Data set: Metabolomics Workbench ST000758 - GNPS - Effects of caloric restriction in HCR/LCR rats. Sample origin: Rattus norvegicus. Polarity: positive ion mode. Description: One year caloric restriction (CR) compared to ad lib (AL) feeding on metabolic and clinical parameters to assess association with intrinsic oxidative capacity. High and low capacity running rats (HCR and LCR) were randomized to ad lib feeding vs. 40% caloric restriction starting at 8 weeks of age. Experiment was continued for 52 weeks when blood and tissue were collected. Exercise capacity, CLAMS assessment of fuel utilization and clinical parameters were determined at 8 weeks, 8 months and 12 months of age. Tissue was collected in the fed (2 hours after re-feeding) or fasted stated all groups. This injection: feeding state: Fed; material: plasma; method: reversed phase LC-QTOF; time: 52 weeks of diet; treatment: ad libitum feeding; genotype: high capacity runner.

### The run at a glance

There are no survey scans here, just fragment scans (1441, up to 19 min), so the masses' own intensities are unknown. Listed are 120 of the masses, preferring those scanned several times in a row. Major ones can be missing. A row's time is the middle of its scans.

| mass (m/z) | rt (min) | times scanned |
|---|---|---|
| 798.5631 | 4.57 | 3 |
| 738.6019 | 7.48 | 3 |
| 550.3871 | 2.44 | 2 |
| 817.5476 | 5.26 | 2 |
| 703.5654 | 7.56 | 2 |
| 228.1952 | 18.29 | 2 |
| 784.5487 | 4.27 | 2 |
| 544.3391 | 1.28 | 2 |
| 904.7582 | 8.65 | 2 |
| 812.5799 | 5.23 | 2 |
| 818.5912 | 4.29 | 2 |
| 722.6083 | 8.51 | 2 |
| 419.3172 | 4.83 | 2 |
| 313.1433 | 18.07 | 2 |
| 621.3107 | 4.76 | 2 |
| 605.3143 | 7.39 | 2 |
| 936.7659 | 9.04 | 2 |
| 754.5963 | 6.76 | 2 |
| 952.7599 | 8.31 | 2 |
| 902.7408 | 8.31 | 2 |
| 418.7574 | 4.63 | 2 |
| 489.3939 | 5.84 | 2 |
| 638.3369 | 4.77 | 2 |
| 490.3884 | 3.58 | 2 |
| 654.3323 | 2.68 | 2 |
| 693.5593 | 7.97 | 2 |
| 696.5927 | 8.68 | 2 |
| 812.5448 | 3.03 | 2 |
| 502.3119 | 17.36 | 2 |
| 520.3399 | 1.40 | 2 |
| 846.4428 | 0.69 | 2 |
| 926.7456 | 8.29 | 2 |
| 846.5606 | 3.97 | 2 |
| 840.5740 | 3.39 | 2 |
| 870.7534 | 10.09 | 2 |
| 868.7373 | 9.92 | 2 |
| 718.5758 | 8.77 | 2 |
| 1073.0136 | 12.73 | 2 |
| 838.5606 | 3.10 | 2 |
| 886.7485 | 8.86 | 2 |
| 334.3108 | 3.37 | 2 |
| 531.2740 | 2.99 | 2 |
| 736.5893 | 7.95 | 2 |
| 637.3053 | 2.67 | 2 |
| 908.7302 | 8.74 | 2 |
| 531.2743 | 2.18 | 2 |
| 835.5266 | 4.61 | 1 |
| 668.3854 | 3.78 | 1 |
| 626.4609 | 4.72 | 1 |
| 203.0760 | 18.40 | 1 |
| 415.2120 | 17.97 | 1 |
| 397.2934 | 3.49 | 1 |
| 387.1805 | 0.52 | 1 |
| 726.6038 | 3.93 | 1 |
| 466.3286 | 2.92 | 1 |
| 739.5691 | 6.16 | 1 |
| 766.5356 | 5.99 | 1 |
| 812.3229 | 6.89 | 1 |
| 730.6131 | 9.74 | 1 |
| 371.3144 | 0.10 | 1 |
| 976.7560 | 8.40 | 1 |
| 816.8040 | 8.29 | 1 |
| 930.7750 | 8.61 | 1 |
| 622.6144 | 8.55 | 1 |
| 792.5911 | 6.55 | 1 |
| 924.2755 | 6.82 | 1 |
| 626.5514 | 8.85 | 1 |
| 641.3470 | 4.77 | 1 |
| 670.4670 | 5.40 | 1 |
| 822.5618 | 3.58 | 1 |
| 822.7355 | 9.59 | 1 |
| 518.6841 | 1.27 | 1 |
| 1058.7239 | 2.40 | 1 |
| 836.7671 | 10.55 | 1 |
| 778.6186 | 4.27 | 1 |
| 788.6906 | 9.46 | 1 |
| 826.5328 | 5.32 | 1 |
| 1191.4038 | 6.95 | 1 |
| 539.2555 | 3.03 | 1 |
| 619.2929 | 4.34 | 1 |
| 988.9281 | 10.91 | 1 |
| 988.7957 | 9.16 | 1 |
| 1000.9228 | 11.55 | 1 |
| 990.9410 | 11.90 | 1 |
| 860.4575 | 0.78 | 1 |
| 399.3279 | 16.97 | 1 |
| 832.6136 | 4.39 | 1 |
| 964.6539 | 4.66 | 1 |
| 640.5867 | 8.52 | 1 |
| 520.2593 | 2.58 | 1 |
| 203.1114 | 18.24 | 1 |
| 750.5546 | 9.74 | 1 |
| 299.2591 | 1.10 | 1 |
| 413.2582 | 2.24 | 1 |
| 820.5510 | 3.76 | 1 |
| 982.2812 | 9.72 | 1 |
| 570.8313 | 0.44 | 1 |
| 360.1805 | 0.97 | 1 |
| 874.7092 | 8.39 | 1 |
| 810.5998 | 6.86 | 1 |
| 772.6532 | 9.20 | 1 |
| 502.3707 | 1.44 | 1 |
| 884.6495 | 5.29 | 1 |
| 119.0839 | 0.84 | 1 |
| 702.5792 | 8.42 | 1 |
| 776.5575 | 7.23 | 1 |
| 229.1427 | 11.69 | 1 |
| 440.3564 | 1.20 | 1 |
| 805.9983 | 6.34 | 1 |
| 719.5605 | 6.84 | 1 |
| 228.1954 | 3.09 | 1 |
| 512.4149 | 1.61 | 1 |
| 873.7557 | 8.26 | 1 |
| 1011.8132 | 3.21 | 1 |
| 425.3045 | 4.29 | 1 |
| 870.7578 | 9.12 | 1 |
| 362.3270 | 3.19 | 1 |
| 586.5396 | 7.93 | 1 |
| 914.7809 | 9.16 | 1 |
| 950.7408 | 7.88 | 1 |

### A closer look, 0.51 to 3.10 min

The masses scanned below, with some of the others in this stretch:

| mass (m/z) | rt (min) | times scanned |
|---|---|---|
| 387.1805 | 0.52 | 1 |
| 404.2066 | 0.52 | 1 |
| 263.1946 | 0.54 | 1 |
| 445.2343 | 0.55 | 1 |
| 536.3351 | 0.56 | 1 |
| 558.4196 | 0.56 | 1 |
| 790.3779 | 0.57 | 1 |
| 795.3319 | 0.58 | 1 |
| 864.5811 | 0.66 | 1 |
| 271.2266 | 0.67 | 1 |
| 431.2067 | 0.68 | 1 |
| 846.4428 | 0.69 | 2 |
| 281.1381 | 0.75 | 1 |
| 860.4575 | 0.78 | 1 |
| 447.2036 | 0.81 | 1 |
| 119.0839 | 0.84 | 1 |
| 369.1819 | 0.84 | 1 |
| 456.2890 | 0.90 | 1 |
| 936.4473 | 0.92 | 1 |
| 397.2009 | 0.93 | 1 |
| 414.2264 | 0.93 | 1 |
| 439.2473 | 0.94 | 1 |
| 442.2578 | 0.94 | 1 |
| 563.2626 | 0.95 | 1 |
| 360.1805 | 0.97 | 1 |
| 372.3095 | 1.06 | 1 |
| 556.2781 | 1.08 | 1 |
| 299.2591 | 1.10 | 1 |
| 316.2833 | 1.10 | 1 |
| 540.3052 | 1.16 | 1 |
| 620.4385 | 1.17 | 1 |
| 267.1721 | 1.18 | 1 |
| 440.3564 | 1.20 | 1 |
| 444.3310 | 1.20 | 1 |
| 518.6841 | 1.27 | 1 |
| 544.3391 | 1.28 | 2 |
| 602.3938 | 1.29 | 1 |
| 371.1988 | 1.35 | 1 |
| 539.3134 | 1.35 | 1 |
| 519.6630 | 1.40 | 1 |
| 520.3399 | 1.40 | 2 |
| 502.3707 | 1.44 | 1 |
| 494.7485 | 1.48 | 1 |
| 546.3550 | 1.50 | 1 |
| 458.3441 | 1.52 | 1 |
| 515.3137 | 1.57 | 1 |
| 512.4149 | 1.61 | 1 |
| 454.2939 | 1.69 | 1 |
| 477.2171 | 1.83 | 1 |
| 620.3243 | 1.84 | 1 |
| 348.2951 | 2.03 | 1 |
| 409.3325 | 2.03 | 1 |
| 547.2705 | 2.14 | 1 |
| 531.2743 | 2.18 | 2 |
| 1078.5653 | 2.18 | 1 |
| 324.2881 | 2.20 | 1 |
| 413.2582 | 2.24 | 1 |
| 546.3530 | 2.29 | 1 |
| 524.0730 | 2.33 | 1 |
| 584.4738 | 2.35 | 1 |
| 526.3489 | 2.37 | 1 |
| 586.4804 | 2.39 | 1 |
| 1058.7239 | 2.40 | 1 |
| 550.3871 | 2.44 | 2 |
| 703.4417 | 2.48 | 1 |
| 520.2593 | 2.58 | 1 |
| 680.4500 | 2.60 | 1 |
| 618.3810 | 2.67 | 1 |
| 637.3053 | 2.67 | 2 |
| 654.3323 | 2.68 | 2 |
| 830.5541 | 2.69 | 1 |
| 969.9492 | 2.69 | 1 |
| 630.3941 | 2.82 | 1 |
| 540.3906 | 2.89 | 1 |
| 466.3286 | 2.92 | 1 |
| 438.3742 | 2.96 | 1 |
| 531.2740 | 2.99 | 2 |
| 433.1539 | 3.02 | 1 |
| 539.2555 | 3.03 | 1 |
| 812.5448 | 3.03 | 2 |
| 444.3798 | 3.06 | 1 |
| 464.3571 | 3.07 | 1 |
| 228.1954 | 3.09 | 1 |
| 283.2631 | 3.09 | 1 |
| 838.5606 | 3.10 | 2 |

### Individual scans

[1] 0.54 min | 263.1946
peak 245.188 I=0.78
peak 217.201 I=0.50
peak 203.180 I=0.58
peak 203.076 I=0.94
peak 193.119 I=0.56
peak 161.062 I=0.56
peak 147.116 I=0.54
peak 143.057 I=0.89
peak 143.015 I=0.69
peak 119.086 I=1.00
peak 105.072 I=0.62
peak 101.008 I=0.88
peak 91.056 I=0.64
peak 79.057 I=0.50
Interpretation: No annotation.

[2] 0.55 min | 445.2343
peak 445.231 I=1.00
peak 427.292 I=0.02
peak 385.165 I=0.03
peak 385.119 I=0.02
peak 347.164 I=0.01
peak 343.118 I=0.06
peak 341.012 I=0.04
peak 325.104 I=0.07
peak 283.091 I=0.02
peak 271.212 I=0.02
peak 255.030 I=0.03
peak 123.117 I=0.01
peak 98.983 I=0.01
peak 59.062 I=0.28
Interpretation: Tentative composition C24H33N2O6+. This ion alone may not settle the call.

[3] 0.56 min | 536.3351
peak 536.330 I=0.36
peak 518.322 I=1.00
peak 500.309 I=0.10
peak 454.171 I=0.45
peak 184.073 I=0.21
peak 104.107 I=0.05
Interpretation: A weak lead: LPC 18:2;O, C26H50NO8P, [M+H]+.
Peaks: 104.107 C5H14NO+ | 184.073 C5H15NO4P+ | 518.322 C26H49NO7P+ | 536.330 C26H51NO8P+ (precursor)

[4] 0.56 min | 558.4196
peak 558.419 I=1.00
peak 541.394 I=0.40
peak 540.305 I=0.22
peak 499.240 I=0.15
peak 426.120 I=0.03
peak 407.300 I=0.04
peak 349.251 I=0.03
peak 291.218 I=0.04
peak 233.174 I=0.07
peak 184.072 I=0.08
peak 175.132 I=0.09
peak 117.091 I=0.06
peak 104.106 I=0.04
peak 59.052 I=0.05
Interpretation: Tentatively PPG (9), CC(O)COC(C)COC(C)COC(C)COC(C)COC(C)COC(C)COC(C)COC(C)CO (C27H56O10, [M+NH4]+).

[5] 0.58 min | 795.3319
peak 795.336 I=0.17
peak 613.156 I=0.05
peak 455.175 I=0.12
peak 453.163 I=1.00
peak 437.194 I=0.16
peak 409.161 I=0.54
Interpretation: Tentative composition C44H52NaO12+. This ion alone may not settle the call.

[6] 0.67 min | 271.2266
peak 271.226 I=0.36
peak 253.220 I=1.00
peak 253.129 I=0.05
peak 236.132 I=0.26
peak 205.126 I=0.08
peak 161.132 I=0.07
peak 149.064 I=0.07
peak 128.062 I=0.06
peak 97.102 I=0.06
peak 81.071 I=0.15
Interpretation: Tentative composition C16H31O3+. This scan alone may not settle the call. Some main peaks are unassigned, so the spectrum may be mixed.

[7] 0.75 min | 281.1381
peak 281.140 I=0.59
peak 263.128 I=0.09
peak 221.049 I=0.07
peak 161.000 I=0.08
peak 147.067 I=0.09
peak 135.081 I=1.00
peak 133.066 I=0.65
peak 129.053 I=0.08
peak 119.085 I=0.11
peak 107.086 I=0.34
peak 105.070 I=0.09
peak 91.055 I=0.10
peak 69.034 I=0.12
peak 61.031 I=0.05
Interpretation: The ion is C15H21O5+.
Peaks: 69.034 C4H5O+ | 91.055 C7H7+ | 105.070 C8H9+ | 107.086 C8H11+ | 119.085 C9H11+ | 133.066 C9H9O+ | 135.081 C9H11O+ | 263.128 C15H19O4+ | 281.140 C15H21O5+ (precursor)

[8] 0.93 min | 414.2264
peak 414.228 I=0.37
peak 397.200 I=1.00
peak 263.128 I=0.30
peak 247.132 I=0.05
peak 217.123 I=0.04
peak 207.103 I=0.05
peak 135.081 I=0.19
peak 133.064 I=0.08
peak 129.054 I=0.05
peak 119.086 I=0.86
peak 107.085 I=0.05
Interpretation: The ion is C24H32NO5+.
Peaks: 107.085 C8H11+ | 119.086 C9H11+ | 129.054 C6H9O3+ | 135.081 C9H11O+ | 217.123 C14H17O2+ | 263.128 C15H19O4+ | 397.200 C24H29O5+ | 414.228 C24H32NO5+ (precursor)

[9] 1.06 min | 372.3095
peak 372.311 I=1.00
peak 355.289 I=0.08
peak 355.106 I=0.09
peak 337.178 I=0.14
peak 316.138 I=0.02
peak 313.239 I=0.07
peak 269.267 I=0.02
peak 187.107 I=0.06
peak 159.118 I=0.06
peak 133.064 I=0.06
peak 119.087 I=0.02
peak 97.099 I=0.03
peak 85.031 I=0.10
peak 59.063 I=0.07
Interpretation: The ion is C21H42NO4+. This scan alone may not settle the call.

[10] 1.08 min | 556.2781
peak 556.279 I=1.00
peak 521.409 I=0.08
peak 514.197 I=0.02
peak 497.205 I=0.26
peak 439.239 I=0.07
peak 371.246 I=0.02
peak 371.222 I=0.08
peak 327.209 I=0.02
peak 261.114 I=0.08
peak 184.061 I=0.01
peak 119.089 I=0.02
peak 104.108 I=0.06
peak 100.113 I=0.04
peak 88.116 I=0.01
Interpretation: Mass differences fit C3H9N to 497.205. Fragments with one fitting formula: 104.108 C5H14NO+, 100.113 C6H14N+.

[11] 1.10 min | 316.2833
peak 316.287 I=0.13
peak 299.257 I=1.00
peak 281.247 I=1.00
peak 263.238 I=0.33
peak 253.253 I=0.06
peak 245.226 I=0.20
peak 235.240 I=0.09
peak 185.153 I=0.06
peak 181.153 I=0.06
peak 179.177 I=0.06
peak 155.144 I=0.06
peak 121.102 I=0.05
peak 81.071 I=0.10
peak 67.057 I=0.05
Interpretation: Likely formula C18H34O3 ([M+NH4]+, ion C18H38NO3+). Likely class: Fatty Acyls.
Ranked candidates for C18H34O3 [M+NH4]+: 10-Oxooctadecanoic acid, CCCCCCCCC(=O)CCCCCCCCC(=O)O 19% | FA 18:1+1O, CCCCCCCCC1OC1CCCCCCCC(=O)O 13% | 9-Oxooctadecanoic acid, CCCCCCCCCC(=O)CCCCCCCC(=O)O 10% | 8-oxo-octadecanoic acid, CCCCCCCCCCC(=O)CCCCCCC(=O)O 3% | 12-Oxooctadecanoic acid, CCCCCCC(=O)CCCCCCCCCCC(=O)O 3% | not listed 52%
Peaks: 121.102 C9H13+ | 155.144 C10H19O+ | 185.153 C11H21O2+ | 245.226 C18H29+ | 253.253 C17H33O+ | 263.238 C18H31O+ | 281.247 C18H33O2+ | 299.257 C18H35O3+ | 316.287 C18H38NO3+ (precursor)

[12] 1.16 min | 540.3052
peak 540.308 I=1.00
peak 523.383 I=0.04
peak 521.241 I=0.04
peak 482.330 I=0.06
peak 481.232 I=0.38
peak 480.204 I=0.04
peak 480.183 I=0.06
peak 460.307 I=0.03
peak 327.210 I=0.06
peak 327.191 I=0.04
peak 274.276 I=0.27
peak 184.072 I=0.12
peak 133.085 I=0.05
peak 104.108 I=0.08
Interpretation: Tentative composition C26H48NNaO7P+.
Peaks: 104.108 C5H14NO+ | 274.276 C16H36NO2+ | 481.232 C23H39NaO7P+ | 540.308 C26H48NNaO7P+ (precursor)

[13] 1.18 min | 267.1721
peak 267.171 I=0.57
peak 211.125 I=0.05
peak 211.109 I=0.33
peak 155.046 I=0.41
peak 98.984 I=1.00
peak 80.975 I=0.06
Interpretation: Best structure, with high confidence: Tributyl phosphate, CCCCOP(=O)(OCCCC)OCCCC (C12H27O4P, [M+H]+). Likely class: Organic phosphoric acids and derivatives.
Ranked candidates for C12H27O4P [M+H]+: Tributyl phosphate, CCCCOP(=O)(OCCCC)OCCCC 92% | not listed 8%
Peaks: 98.984 H4O4P+ | 211.109 C8H20O4P+ from *OP(=O)(OCCCC)OCCCC | 267.171 C12H28O4P+ (precursor)

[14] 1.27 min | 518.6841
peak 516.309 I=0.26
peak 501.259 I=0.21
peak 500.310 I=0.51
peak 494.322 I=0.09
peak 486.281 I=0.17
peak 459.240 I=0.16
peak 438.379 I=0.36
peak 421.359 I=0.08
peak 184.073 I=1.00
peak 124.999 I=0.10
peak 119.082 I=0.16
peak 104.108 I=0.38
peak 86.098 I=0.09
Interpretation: Fragments with one fitting formula: 119.082 C4H11N2O2+, 104.108 C5H14NO+.

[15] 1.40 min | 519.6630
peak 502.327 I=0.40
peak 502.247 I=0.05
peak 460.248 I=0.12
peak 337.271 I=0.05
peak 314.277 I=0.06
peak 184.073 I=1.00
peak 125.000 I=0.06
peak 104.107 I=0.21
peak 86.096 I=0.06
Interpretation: Fragments with one fitting formula: 104.107 C5H14NO+, 86.096 C5H12N+.

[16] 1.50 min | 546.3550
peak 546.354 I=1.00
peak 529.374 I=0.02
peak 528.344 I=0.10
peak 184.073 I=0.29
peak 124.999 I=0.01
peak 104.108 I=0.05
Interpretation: Lipid: LPC 20:3 (C28H52NO7P, [M+H]+).
Peaks: 104.108 C5H14NO+ | 124.999 C2H6O4P+ | 184.073 C5H15NO4P+ | 528.344 C28H51NO6P+ | 546.354 C28H53NO7P+ (precursor)

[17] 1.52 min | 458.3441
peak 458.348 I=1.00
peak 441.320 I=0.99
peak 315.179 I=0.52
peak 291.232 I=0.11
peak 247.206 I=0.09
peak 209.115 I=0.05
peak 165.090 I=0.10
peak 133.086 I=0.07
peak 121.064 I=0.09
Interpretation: Likely formula C25H44O6 ([M+NH4]+, ion C25H48NO6+). Likely class: Benzene and substituted derivatives.
Ranked candidates for C25H44O6 [M+NH4]+: CCCCCCC(C)(C)c1ccc(OCCOCCOCCOCCOCCO)cc1 50% | CCCCCCCCCc1ccc(OCCOCCOCCOCCOCCO)cc1 6% | CCC(C)CCC(CC)c1ccc(OCCOCCOCCOCCOCCO)cc1 4% | CCCCCC(C)(CC)c1ccc(OCCOCCOCCOCCOCCO)cc1 4% | not listed 36%
Peaks: 121.064 C8H9O+ | 247.206 C17H27O+ | 315.179 C16H27O6+ | 441.320 C25H45O6+ | 458.348 C25H48NO6+ (precursor)

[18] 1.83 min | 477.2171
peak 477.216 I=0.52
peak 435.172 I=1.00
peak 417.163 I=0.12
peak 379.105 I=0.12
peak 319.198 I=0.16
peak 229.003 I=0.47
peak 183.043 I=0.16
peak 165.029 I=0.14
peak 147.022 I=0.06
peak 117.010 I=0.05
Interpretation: Tentative composition C22H39O7P2+.
Peaks: 229.003 C5H11O6P2+ | 435.172 C19H33O7P2+ | 477.216 C22H39O7P2+ (precursor)

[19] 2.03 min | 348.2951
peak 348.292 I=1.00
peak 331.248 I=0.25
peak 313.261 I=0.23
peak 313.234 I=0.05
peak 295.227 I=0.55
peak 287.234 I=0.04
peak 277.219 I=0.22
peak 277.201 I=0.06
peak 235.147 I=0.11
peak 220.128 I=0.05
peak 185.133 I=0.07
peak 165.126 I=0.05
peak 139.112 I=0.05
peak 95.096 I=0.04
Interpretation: Fragments with one fitting formula: 139.112 C9H15O+.

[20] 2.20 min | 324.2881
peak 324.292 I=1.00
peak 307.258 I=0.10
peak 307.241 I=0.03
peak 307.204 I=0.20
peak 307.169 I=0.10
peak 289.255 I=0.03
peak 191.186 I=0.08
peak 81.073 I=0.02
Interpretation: Tentative composition C20H38NO2+. This scan alone may not settle the call.

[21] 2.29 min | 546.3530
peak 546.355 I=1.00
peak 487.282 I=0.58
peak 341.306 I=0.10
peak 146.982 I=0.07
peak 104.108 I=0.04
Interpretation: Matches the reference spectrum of LPC 18:0: C26H54NO7P, ion [M+Na]+.
Peaks: 104.108 C5H14NO+ | 146.982 C2H5NaO4P+ | 341.306 C21H41O3+ | 487.282 C23H45NaO7P+ | 546.355 C26H54NNaO7P+ (precursor)

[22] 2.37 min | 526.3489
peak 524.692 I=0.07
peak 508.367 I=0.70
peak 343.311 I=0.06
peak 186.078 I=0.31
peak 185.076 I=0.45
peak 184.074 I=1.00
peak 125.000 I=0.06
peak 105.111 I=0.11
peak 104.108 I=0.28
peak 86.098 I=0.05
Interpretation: Likely formula C25H52NO8P ([M+H]+, ion C25H53NO8P+).

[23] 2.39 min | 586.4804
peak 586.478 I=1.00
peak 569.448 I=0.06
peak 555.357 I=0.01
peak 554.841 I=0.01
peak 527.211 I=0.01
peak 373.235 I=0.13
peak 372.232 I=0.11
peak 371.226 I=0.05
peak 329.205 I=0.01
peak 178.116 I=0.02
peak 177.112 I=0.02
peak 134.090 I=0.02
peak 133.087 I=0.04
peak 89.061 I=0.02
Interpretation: Tentative composition C30H66NO9+. The selected precursor is its M+2 isotope peak.

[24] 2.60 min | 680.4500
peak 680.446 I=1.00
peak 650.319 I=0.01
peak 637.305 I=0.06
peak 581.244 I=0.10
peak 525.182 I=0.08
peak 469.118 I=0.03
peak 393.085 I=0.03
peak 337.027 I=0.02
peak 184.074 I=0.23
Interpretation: Tentative composition C34H67NO10P+. This scan alone may not settle the call.

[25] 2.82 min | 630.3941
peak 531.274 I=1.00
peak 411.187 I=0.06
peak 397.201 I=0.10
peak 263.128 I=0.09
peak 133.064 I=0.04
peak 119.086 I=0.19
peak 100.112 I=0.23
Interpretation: Fragments with one fitting formula: 119.086 C9H11+, 100.112 C6H14N+.

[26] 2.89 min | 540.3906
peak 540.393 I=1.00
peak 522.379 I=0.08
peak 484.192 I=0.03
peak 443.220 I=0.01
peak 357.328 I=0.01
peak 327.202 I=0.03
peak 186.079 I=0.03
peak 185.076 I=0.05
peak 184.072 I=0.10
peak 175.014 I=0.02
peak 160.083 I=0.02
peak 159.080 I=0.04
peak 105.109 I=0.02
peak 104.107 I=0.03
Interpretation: Fragments with one fitting formula: 104.107 C5H14NO+.

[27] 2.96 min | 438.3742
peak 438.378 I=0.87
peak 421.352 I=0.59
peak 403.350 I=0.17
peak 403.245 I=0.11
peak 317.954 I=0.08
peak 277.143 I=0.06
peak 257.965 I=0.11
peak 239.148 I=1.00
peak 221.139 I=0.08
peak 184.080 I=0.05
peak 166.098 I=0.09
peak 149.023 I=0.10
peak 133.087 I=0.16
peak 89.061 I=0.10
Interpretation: Fragments with one fitting formula: 166.098 C8H12N3O+, 133.087 C6H13O3+.

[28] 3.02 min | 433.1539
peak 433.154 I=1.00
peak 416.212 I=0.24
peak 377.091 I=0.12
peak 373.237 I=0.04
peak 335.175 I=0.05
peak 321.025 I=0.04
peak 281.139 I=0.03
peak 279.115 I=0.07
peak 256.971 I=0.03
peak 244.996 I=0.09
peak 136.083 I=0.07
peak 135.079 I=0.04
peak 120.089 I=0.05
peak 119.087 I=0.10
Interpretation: Mass differences fit C4H8 to 377.091. Fragments with one fitting formula: 119.087 C9H11+.

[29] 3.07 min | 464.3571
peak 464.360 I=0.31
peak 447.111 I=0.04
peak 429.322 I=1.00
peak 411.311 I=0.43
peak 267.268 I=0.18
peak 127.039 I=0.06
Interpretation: Likely formula C24H46O7 ([M+NH4]+, ion C24H50NO7+).
Ranked candidates for C24H46O7 [M+NH4]+: CCCCCCCCCCCCCCCCCC(=O)OCC1OC(O)C(O)C(O)C1O 21% | CCCCCCCCCCCCCCCCCC(=O)OC1C(O)OC(CO)C(O)C1O 5% | CCCCCCCCCCCCCCCCCC(=O)OC1C(O)C(O)OC(CO)C1O 4% | CCCCCCCCCCCCCCCCCC(=O)OC1C(O)C(O)C(O)C(O)C1O 4% | CCCCCCCCCCCCCCCCCC(=O)OCC(O)C(O)C(O)C(O)C=O 3% | not listed 63%
Peaks: 127.039 C6H7O3+ | 267.268 C18H35O+ | 411.311 C24H43O5+ | 429.322 C24H45O6+ | 464.360 C24H50NO7+ (precursor)

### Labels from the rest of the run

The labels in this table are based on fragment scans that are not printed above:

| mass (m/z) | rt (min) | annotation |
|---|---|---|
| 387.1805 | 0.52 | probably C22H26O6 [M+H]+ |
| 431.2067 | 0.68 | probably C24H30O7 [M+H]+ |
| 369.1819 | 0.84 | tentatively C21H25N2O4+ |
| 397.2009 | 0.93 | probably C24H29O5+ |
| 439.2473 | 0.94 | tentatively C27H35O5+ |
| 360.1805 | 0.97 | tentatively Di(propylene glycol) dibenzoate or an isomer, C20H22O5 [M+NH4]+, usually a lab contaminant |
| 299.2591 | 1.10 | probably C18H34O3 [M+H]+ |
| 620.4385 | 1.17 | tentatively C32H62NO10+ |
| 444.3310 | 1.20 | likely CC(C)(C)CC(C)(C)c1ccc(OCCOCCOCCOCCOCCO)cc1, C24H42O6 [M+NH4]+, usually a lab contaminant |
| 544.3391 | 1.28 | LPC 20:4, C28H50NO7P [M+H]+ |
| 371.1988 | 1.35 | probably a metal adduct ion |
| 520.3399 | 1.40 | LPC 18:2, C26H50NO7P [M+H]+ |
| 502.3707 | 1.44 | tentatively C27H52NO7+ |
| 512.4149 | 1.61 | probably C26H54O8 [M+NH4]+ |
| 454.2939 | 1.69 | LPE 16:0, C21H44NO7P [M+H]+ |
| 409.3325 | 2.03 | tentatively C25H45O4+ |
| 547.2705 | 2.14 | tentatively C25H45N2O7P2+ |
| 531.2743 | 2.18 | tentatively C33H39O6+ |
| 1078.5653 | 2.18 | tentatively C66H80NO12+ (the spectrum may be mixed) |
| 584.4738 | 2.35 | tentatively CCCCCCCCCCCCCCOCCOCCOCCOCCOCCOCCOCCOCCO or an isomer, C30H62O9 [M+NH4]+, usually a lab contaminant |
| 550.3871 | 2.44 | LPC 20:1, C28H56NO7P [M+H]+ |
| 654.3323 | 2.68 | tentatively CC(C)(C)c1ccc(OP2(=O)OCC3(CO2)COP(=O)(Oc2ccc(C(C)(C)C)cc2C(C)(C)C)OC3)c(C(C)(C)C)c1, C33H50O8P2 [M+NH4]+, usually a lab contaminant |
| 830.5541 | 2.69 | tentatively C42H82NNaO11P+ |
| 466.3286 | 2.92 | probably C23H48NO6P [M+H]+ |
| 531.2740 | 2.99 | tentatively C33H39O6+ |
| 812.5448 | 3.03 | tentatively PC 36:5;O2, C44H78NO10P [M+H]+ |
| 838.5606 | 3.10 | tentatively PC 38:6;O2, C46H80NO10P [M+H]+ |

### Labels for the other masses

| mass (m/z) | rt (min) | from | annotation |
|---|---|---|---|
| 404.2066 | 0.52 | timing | probably [M+NH4]+ of the molecule that gives 387.1805 (C22H26O6) |
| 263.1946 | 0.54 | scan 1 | not assigned |
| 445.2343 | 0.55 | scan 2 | tentatively C24H33N2O6+ |
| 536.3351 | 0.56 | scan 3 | tentatively LPC 18:2;O, C26H50NO8P [M+H]+ |
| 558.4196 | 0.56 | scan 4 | tentatively PPG (9), C27H56O10 [M+NH4]+, usually a lab contaminant |
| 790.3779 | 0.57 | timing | probably [2M+NH4]+ of the molecule that gives 387.1805 (C22H26O6) |
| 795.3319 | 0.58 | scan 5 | tentatively C44H52NaO12+ |
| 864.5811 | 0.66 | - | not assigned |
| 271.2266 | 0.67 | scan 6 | tentatively C16H31O3+ (the spectrum may be mixed) |
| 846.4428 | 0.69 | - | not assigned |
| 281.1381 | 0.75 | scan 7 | C15H21O5+ |
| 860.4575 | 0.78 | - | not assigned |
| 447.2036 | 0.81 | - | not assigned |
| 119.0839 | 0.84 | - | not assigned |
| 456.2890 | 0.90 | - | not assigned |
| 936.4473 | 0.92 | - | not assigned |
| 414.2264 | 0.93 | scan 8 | C24H32NO5+ |
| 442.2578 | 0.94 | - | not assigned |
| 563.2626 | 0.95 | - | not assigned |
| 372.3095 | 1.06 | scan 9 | probably C21H42NO4+ |
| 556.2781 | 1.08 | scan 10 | not assigned |
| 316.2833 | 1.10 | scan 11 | probably C18H34O3 [M+NH4]+ |
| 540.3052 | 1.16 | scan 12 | tentatively C26H48NNaO7P+ |
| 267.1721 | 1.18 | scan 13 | Tributyl phosphate, C12H27O4P [M+H]+, usually a lab contaminant |
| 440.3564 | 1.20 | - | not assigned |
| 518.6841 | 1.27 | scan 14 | not assigned |
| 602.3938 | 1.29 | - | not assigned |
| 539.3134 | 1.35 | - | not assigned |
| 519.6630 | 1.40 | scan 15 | not assigned |
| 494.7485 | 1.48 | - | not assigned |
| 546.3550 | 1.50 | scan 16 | LPC 20:3, C28H52NO7P [M+H]+ |
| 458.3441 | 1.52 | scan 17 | probably C25H44O6 [M+NH4]+ |
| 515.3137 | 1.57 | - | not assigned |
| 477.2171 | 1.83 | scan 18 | tentatively C22H39O7P2+ |
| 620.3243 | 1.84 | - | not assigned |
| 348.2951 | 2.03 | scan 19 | not assigned |
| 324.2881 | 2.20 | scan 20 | tentatively C20H38NO2+ |
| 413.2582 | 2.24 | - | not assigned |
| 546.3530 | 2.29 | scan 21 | putatively LPC 18:0, C26H54NO7P [M+Na]+ |
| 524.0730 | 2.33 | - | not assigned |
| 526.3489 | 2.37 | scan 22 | probably C25H52NO8P [M+H]+ |
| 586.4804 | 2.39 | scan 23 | perhaps an isotope peak of C30H66NO9+ |
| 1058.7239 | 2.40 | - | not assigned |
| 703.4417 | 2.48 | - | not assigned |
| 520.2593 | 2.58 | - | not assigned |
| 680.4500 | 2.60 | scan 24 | tentatively C34H67NO10P+ |
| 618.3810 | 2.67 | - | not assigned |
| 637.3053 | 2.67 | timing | probably [M+H]+ of the molecule that gives 654.3323 (C33H50O8P2), usually a lab contaminant |
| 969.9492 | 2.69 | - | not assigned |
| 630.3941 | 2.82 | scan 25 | not assigned |
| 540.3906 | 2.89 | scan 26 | not assigned |
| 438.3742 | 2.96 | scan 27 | not assigned |
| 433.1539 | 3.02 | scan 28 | not assigned |
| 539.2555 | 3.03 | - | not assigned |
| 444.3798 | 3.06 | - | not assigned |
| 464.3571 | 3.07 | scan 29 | probably C24H46O7 [M+NH4]+ |
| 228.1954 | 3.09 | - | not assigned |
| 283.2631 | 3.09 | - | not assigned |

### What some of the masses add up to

- At 0.52 min, 3 masses probably come from one molecule, C22H26O6: 387.1805 [M+H]+, 404.2066 [M+NH4]+ and 790.3779 [2M+NH4]+.
- At 2.68 min, 2 masses probably come from one molecule, tentatively CC(C)(C)c1ccc(OP2(=O)OCC3(CO2)COP(=O)(Oc2ccc(C(C)(C)C)cc2C(C)(C)C)OC3)c(C(C)(C)C)c1 (C33H50O8P2), usually a lab contaminant: 654.3323 [M+NH4]+ and 637.3053 [M+H]+.